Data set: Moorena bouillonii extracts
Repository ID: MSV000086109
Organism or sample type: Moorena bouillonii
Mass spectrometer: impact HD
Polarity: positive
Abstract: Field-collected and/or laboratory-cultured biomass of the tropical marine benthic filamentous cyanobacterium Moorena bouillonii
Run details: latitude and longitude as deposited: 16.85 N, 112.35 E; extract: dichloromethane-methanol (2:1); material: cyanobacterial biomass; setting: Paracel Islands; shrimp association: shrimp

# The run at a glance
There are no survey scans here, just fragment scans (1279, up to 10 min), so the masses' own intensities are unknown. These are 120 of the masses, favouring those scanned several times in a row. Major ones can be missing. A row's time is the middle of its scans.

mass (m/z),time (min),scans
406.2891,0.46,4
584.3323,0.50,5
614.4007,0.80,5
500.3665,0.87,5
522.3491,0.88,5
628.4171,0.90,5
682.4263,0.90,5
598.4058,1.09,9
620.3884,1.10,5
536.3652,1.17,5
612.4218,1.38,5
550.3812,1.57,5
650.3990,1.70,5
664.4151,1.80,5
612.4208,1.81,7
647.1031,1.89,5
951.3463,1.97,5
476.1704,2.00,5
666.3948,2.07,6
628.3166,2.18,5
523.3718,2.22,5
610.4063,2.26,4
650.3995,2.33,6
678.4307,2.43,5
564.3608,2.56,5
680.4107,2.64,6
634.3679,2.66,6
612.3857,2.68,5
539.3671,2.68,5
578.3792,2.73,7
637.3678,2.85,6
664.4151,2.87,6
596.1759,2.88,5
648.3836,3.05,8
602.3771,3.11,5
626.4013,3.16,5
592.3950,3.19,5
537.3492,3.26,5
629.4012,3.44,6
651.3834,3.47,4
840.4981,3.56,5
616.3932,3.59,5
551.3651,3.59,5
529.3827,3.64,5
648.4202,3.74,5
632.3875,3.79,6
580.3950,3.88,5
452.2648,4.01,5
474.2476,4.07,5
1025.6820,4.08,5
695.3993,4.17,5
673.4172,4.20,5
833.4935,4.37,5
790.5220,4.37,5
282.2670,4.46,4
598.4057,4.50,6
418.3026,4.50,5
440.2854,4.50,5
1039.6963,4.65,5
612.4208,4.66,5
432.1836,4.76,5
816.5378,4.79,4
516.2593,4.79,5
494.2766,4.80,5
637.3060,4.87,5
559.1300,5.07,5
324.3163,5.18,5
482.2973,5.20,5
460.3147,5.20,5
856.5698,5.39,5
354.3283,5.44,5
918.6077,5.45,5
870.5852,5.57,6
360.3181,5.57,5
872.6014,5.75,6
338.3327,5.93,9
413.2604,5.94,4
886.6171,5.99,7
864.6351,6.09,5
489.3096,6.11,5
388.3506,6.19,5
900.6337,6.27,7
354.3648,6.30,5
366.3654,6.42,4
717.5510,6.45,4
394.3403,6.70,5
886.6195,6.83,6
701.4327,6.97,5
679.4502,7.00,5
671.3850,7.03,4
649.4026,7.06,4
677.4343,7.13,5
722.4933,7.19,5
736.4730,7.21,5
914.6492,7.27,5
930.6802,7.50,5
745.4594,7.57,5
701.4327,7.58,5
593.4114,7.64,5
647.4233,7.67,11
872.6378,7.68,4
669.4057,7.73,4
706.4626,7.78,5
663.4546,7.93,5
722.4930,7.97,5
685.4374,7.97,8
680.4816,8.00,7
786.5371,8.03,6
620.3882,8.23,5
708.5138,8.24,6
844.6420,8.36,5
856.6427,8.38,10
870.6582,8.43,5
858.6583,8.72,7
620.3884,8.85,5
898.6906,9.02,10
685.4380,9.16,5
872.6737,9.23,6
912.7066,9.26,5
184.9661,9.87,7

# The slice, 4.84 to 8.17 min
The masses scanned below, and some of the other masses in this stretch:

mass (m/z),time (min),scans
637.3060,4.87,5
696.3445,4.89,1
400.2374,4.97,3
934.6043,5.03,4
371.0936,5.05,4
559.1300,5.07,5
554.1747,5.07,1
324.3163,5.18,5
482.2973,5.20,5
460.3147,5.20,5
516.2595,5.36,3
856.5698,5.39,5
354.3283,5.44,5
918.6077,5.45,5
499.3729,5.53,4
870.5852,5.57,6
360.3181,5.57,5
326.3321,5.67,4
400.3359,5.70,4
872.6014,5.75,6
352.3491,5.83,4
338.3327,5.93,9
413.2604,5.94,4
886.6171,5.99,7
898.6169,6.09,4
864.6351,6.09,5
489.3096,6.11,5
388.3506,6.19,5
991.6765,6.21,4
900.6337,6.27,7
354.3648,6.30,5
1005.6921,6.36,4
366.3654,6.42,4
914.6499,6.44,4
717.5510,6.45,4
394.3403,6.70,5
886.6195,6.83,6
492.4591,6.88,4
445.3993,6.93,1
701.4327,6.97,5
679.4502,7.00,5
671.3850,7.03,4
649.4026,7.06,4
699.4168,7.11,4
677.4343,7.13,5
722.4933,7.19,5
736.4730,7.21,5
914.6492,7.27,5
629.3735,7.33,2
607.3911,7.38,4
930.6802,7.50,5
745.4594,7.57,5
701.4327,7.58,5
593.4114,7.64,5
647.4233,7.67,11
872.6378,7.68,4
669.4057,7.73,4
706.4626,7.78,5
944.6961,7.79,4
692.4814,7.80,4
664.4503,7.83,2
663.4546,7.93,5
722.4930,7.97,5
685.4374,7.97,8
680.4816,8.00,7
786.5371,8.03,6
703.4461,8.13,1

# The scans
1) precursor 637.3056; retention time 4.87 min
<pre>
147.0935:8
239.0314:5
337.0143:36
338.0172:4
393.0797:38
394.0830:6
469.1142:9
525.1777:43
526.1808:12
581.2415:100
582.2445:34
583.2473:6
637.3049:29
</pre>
Tentative composition C33H51O8P2+.

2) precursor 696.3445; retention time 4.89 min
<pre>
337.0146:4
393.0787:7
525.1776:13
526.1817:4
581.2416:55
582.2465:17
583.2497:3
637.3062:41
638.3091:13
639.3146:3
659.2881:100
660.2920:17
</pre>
No confident match or formula.

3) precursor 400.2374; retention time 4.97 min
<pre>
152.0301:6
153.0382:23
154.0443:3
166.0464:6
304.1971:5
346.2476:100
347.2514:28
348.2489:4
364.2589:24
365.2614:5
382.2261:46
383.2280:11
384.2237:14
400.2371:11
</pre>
Neutral losses: H2O to 382.2261, HCl to 364.2589.

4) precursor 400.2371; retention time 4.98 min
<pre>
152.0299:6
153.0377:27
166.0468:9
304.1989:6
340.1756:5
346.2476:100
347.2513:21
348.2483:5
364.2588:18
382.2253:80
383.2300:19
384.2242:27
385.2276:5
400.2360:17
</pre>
Neutral losses: H2O to 382.2253, HCl to 364.2588. Formula candidates: C20H35ClN3O3+ 0.13.

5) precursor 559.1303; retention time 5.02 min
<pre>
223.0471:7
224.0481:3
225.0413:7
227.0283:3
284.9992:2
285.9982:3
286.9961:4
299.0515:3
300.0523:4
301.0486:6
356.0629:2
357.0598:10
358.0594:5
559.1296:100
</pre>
Tentative composition C26H25ClN6NaO3S+. This scan alone may not settle the call. Estimated probability 0.74.
Candidates for C26H25ClN6O3S [M+Na]+, with the chance of each:
  N#CCCN(C1CCCC1)S(=O)(=O)c1ccc(Nc2ncc3c(n2)-c2ccc(Cl)cc2NC(=O)C3)cc1 (8%)
  [C-]#[N+]CCN(C1CCCC1)S(=O)(=O)c1ccc(Nc2ncc3c(n2)-c2ccc(Cl)cc2NC(=O)C3)cc1 (3%)
  none of these (89%)
Peak formulas, by exact mass:
  m/z 284.9992 C13H6ClN4S+
  m/z 285.9982 C11H6ClN3NaO3+
  m/z 559.1296 C26H25ClN6NaO3S+ (precursor)

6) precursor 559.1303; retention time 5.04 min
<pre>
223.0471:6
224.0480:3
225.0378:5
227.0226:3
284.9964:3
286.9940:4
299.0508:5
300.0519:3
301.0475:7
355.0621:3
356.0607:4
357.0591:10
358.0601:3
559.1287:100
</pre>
Tentative composition C26H25ClN6NaO3S+. This scan alone may not settle the call. Estimated probability 0.73.
Candidates for C26H25ClN6O3S [M+Na]+, with the chance of each:
  N#CCCN(C1CCCC1)S(=O)(=O)c1ccc(Nc2ncc3c(n2)-c2ccc(Cl)cc2NC(=O)C3)cc1 (8%)
  [C-]#[N+]CCN(C1CCCC1)S(=O)(=O)c1ccc(Nc2ncc3c(n2)-c2ccc(Cl)cc2NC(=O)C3)cc1 (3%)
  none of these (89%)
Peak formulas, by exact mass:
  m/z 286.9940 C10H5ClN4NaO3+
  m/z 357.0591 C22H13O3S+
  m/z 559.1287 C26H25ClN6NaO3S+ (precursor)

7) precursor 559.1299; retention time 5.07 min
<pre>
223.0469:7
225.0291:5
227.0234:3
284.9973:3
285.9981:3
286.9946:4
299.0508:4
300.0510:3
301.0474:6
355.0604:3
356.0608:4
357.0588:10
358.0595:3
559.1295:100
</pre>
Tentative composition C26H25ClN6NaO3S+. This scan alone may not settle the call. Estimated probability 0.74.
Candidates for C26H25ClN6O3S [M+Na]+, with the chance of each:
  N#CCCN(C1CCCC1)S(=O)(=O)c1ccc(Nc2ncc3c(n2)-c2ccc(Cl)cc2NC(=O)C3)cc1 (8%)
  [C-]#[N+]CCN(C1CCCC1)S(=O)(=O)c1ccc(Nc2ncc3c(n2)-c2ccc(Cl)cc2NC(=O)C3)cc1 (3%)
  none of these (89%)
Peak formulas, by exact mass:
  m/z 285.9981 C11H6ClN3NaO3+
  m/z 286.9946 C10H5ClN4NaO3+
  m/z 357.0588 C22H13O3S+
  m/z 559.1295 C26H25ClN6NaO3S+ (precursor)

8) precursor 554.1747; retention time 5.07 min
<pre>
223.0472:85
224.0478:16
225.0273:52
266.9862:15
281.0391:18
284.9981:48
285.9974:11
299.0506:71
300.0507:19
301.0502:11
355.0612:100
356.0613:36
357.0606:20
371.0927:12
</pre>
Tentative composition C26H29ClN7O3S+. Another ion of the same compound would help confirm this. Estimated probability 0.54.
Peak formulas, by exact mass:
  m/z 299.0506 C14H16ClO3S+
  m/z 355.0612 C15H11N6O3S+
  m/z 356.0613 C18H15ClN3OS+

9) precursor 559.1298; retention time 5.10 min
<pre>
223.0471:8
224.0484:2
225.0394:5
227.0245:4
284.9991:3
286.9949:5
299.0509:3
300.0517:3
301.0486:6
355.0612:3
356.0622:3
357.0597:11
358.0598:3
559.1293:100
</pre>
Tentative composition C26H25ClN6NaO3S+. This scan alone may not settle the call. Estimated probability 0.73.
Candidates for C26H25ClN6O3S [M+Na]+, with the chance of each:
  N#CCCN(C1CCCC1)S(=O)(=O)c1ccc(Nc2ncc3c(n2)-c2ccc(Cl)cc2NC(=O)C3)cc1 (8%)
  [C-]#[N+]CCN(C1CCCC1)S(=O)(=O)c1ccc(Nc2ncc3c(n2)-c2ccc(Cl)cc2NC(=O)C3)cc1 (3%)
  none of these (89%)
Peak formulas, by exact mass:
  m/z 225.0394 C8H11ClN2NaO2+
  m/z 356.0622 C18H15ClN3OS+
  m/z 559.1293 C26H25ClN6NaO3S+ (precursor)

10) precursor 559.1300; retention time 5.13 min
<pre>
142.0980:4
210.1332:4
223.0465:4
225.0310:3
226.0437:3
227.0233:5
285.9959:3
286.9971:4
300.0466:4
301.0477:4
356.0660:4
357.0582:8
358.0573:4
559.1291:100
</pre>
Tentative composition C26H25ClN6NaO3S+. This scan alone may not settle the call. Estimated probability 0.73.
Candidates for C26H25ClN6O3S [M+Na]+, with the chance of each:
  N#CCCN(C1CCCC1)S(=O)(=O)c1ccc(Nc2ncc3c(n2)-c2ccc(Cl)cc2NC(=O)C3)cc1 (8%)
  [C-]#[N+]CCN(C1CCCC1)S(=O)(=O)c1ccc(Nc2ncc3c(n2)-c2ccc(Cl)cc2NC(=O)C3)cc1 (3%)
  none of these (89%)
Peak formulas, by exact mass:
  m/z 142.0980 C6H12N3O+
  m/z 223.0465 C6H9ClN6Na+
  m/z 559.1291 C26H25ClN6NaO3S+ (precursor)

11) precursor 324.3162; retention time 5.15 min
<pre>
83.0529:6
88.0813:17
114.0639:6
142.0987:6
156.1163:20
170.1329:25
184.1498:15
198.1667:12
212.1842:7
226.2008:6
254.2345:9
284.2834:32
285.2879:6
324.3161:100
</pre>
Not annotated.

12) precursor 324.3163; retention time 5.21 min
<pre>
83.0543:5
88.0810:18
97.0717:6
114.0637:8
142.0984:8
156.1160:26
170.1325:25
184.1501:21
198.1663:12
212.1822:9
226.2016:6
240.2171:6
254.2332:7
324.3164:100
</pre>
Unknown.

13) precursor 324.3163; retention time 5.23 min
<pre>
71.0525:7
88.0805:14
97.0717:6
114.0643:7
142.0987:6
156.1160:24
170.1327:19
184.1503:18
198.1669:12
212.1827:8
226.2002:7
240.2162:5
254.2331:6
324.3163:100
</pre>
Not annotated.

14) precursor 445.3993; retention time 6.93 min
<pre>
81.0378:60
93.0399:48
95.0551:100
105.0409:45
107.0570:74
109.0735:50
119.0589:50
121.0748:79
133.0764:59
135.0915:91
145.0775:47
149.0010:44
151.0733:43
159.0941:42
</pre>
Fragments with one fitting formula: 135.0915 C8H11N2+, 133.0764 C8H9N2+.

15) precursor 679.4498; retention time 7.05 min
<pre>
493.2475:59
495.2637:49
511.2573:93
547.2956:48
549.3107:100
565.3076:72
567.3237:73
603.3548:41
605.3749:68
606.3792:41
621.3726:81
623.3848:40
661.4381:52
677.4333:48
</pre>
Neutral losses: H2O to 661.4381, C4H8 to 623.3848.

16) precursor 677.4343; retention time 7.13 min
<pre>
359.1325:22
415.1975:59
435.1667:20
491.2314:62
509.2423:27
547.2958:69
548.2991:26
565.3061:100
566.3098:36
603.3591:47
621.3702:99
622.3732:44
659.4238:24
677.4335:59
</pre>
Neutral losses: H2O to 659.4238, C4H8 to 621.3702.

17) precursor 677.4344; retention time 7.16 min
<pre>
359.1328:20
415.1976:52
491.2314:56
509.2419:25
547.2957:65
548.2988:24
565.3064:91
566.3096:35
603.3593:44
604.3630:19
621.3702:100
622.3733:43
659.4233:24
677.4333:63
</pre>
Neutral losses: H2O to 659.4233, C4H8 to 621.3702.

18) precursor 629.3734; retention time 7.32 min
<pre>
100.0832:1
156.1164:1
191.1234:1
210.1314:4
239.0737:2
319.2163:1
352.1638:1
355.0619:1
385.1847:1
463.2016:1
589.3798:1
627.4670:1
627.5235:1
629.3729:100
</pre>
Tentative composition C38H55NaO4P+. Another ion of the same compound would help confirm this.

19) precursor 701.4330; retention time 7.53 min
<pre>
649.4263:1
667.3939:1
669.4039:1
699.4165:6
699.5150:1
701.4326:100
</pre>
Formula candidates: C46H57N2O4+ 0.10.

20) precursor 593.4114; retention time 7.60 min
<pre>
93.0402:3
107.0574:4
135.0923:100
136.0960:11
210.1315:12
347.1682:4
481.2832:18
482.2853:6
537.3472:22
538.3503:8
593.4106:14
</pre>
Neutral losses: C4H8 to 537.3472. Fragments with one fitting formula: 135.0923 C8H11N2+.

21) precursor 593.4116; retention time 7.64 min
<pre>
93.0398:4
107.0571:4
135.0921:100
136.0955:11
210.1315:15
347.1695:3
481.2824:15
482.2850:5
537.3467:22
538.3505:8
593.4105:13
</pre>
Neutral losses: C4H8 to 537.3467. Fragments with one fitting formula: 135.0921 C8H11N2+.

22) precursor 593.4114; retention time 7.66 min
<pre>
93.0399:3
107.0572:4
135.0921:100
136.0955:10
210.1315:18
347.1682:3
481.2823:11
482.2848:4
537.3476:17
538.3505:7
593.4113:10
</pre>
Neutral losses: C4H8 to 537.3476. Fragments with one fitting formula: 135.0921 C8H11N2+.

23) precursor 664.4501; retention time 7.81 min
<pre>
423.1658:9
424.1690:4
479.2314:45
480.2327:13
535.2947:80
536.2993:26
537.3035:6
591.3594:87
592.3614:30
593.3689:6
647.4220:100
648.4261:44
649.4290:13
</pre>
Neutral losses: NH3 to 647.4220. Formula candidates: C43H58N3O3+ 0.09.

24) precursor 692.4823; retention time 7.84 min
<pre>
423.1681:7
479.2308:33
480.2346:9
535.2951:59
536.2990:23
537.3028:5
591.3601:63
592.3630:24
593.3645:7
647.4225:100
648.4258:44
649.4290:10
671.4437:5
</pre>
Neutral losses: C2H7N to 647.4225. Formula candidates: C43H67NO4P+ 0.09.

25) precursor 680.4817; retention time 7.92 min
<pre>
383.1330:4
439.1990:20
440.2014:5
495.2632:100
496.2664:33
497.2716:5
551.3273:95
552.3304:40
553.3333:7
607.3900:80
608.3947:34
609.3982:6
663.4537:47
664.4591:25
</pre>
Tentative composition C42H67NO4P+. Estimated probability 0.86. Likely class: Organic phosphoric acids and derivatives.
Peak formulas, by exact mass:
  m/z 551.3273 C34H48O4P+
  m/z 607.3900 C38H56O4P+ (C4H11N lost)
  m/z 663.4537 C42H64O4P+ (NH3 lost)
  m/z 664.4591 C42H65O4P+•

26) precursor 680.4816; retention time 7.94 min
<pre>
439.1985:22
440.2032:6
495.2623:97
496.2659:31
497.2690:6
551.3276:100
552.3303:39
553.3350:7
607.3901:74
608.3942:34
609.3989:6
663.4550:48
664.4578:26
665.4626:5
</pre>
Likely Tris(2,4-di-tert-butylphenyl)phosphate, CC(C)(C)c1ccc(OP(=O)(Oc2ccc(C(C)(C)C)cc2C(C)(C)C)Oc2ccc(C(C)(C)C)cc2C(C)(C)C)c(C(C)(C)C)c1 (C42H63O4P, [M+NH4]+).

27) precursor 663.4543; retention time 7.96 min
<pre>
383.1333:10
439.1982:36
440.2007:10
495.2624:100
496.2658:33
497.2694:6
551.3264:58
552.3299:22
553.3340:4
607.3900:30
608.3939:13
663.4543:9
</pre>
Elutes with scan 26, and together they fit one molecule, C42H63O4P, as [M+NH4]+ there and [M+H]+ here. The ion is then C42H64O4P+.

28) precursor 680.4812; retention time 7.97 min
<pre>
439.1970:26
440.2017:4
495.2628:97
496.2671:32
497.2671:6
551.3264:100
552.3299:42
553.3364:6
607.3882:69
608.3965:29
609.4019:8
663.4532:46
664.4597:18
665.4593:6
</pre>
Likely Tris(2,4-di-tert-butylphenyl)phosphate, CC(C)(C)c1ccc(OP(=O)(Oc2ccc(C(C)(C)C)cc2C(C)(C)C)Oc2ccc(C(C)(C)C)cc2C(C)(C)C)c(C(C)(C)C)c1 (C42H63O4P, [M+NH4]+).

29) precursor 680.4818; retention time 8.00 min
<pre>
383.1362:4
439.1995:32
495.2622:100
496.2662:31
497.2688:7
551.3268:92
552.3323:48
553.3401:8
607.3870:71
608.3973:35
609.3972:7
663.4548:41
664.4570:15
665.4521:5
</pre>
Tentative composition C42H67NO4P+. This scan alone may not settle the call.

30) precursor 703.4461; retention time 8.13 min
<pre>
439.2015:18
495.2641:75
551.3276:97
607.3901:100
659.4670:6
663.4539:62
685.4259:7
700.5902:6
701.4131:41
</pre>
Tentative composition C42H65NaO5P+. Estimated probability 0.87.
Peak formulas, by exact mass:
  m/z 439.2015 C24H33NaO4P+
  m/z 663.4539 C42H64O4P+ (HNaO lost)

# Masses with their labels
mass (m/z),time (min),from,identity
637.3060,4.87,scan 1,tentatively C33H51O8P2+
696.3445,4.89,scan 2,unknown
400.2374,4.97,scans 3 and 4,unknown
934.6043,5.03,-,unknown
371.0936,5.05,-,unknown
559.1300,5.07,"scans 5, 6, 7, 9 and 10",tentatively C26H25ClN6NaO3S+
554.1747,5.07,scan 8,tentatively C26H29ClN7O3S+
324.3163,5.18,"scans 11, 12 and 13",unknown
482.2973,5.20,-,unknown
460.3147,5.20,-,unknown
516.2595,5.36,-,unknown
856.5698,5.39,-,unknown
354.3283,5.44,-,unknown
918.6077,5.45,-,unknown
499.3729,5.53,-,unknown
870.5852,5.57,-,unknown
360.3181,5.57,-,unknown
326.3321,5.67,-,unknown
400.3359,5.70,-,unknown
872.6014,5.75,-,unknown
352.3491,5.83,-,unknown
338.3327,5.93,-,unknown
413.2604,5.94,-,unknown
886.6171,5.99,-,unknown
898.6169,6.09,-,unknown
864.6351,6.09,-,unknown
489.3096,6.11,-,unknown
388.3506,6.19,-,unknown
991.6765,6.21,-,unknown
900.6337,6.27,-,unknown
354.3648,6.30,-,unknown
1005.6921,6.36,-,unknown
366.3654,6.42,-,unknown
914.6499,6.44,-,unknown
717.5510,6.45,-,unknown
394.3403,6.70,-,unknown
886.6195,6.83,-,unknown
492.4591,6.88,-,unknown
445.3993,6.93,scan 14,unknown
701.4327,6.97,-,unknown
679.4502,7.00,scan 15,unknown
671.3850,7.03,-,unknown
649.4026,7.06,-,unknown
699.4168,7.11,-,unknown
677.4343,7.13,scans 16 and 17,unknown
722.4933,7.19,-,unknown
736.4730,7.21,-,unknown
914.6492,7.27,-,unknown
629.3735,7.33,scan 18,tentatively C38H55NaO4P+
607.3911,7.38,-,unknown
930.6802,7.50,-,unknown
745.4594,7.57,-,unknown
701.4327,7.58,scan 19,unknown
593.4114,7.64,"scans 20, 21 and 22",unknown
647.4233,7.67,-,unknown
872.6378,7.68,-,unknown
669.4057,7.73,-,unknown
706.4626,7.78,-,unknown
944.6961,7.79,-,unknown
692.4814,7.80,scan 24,unknown
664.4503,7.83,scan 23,unknown
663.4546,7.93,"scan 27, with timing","probably [M+H]+ of the molecule that gives 680.4816 (likely Tris(2,4-di-tert-butylphenyl)phosphate), usually a lab contaminant"
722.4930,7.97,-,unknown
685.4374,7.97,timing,"probably [M+Na]+ of the molecule that gives 680.4816 (likely Tris(2,4-di-tert-butylphenyl)phosphate), usually a lab contaminant"
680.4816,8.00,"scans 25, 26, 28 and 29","likely Tris(2,4-di-tert-butylphenyl)phosphate, C42H63O4P [M+NH4]+, usually a lab contaminant"
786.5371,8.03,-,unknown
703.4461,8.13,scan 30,tentatively C42H65NaO5P+

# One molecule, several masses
- At 8.00 min, 3 masses probably come from one molecule, likely Tris(2,4-di-tert-butylphenyl)phosphate (C42H63O4P), usually a lab contaminant: 680.4816 [M+NH4]+, 663.4546 [M+H]+ and 685.4374 [M+Na]+.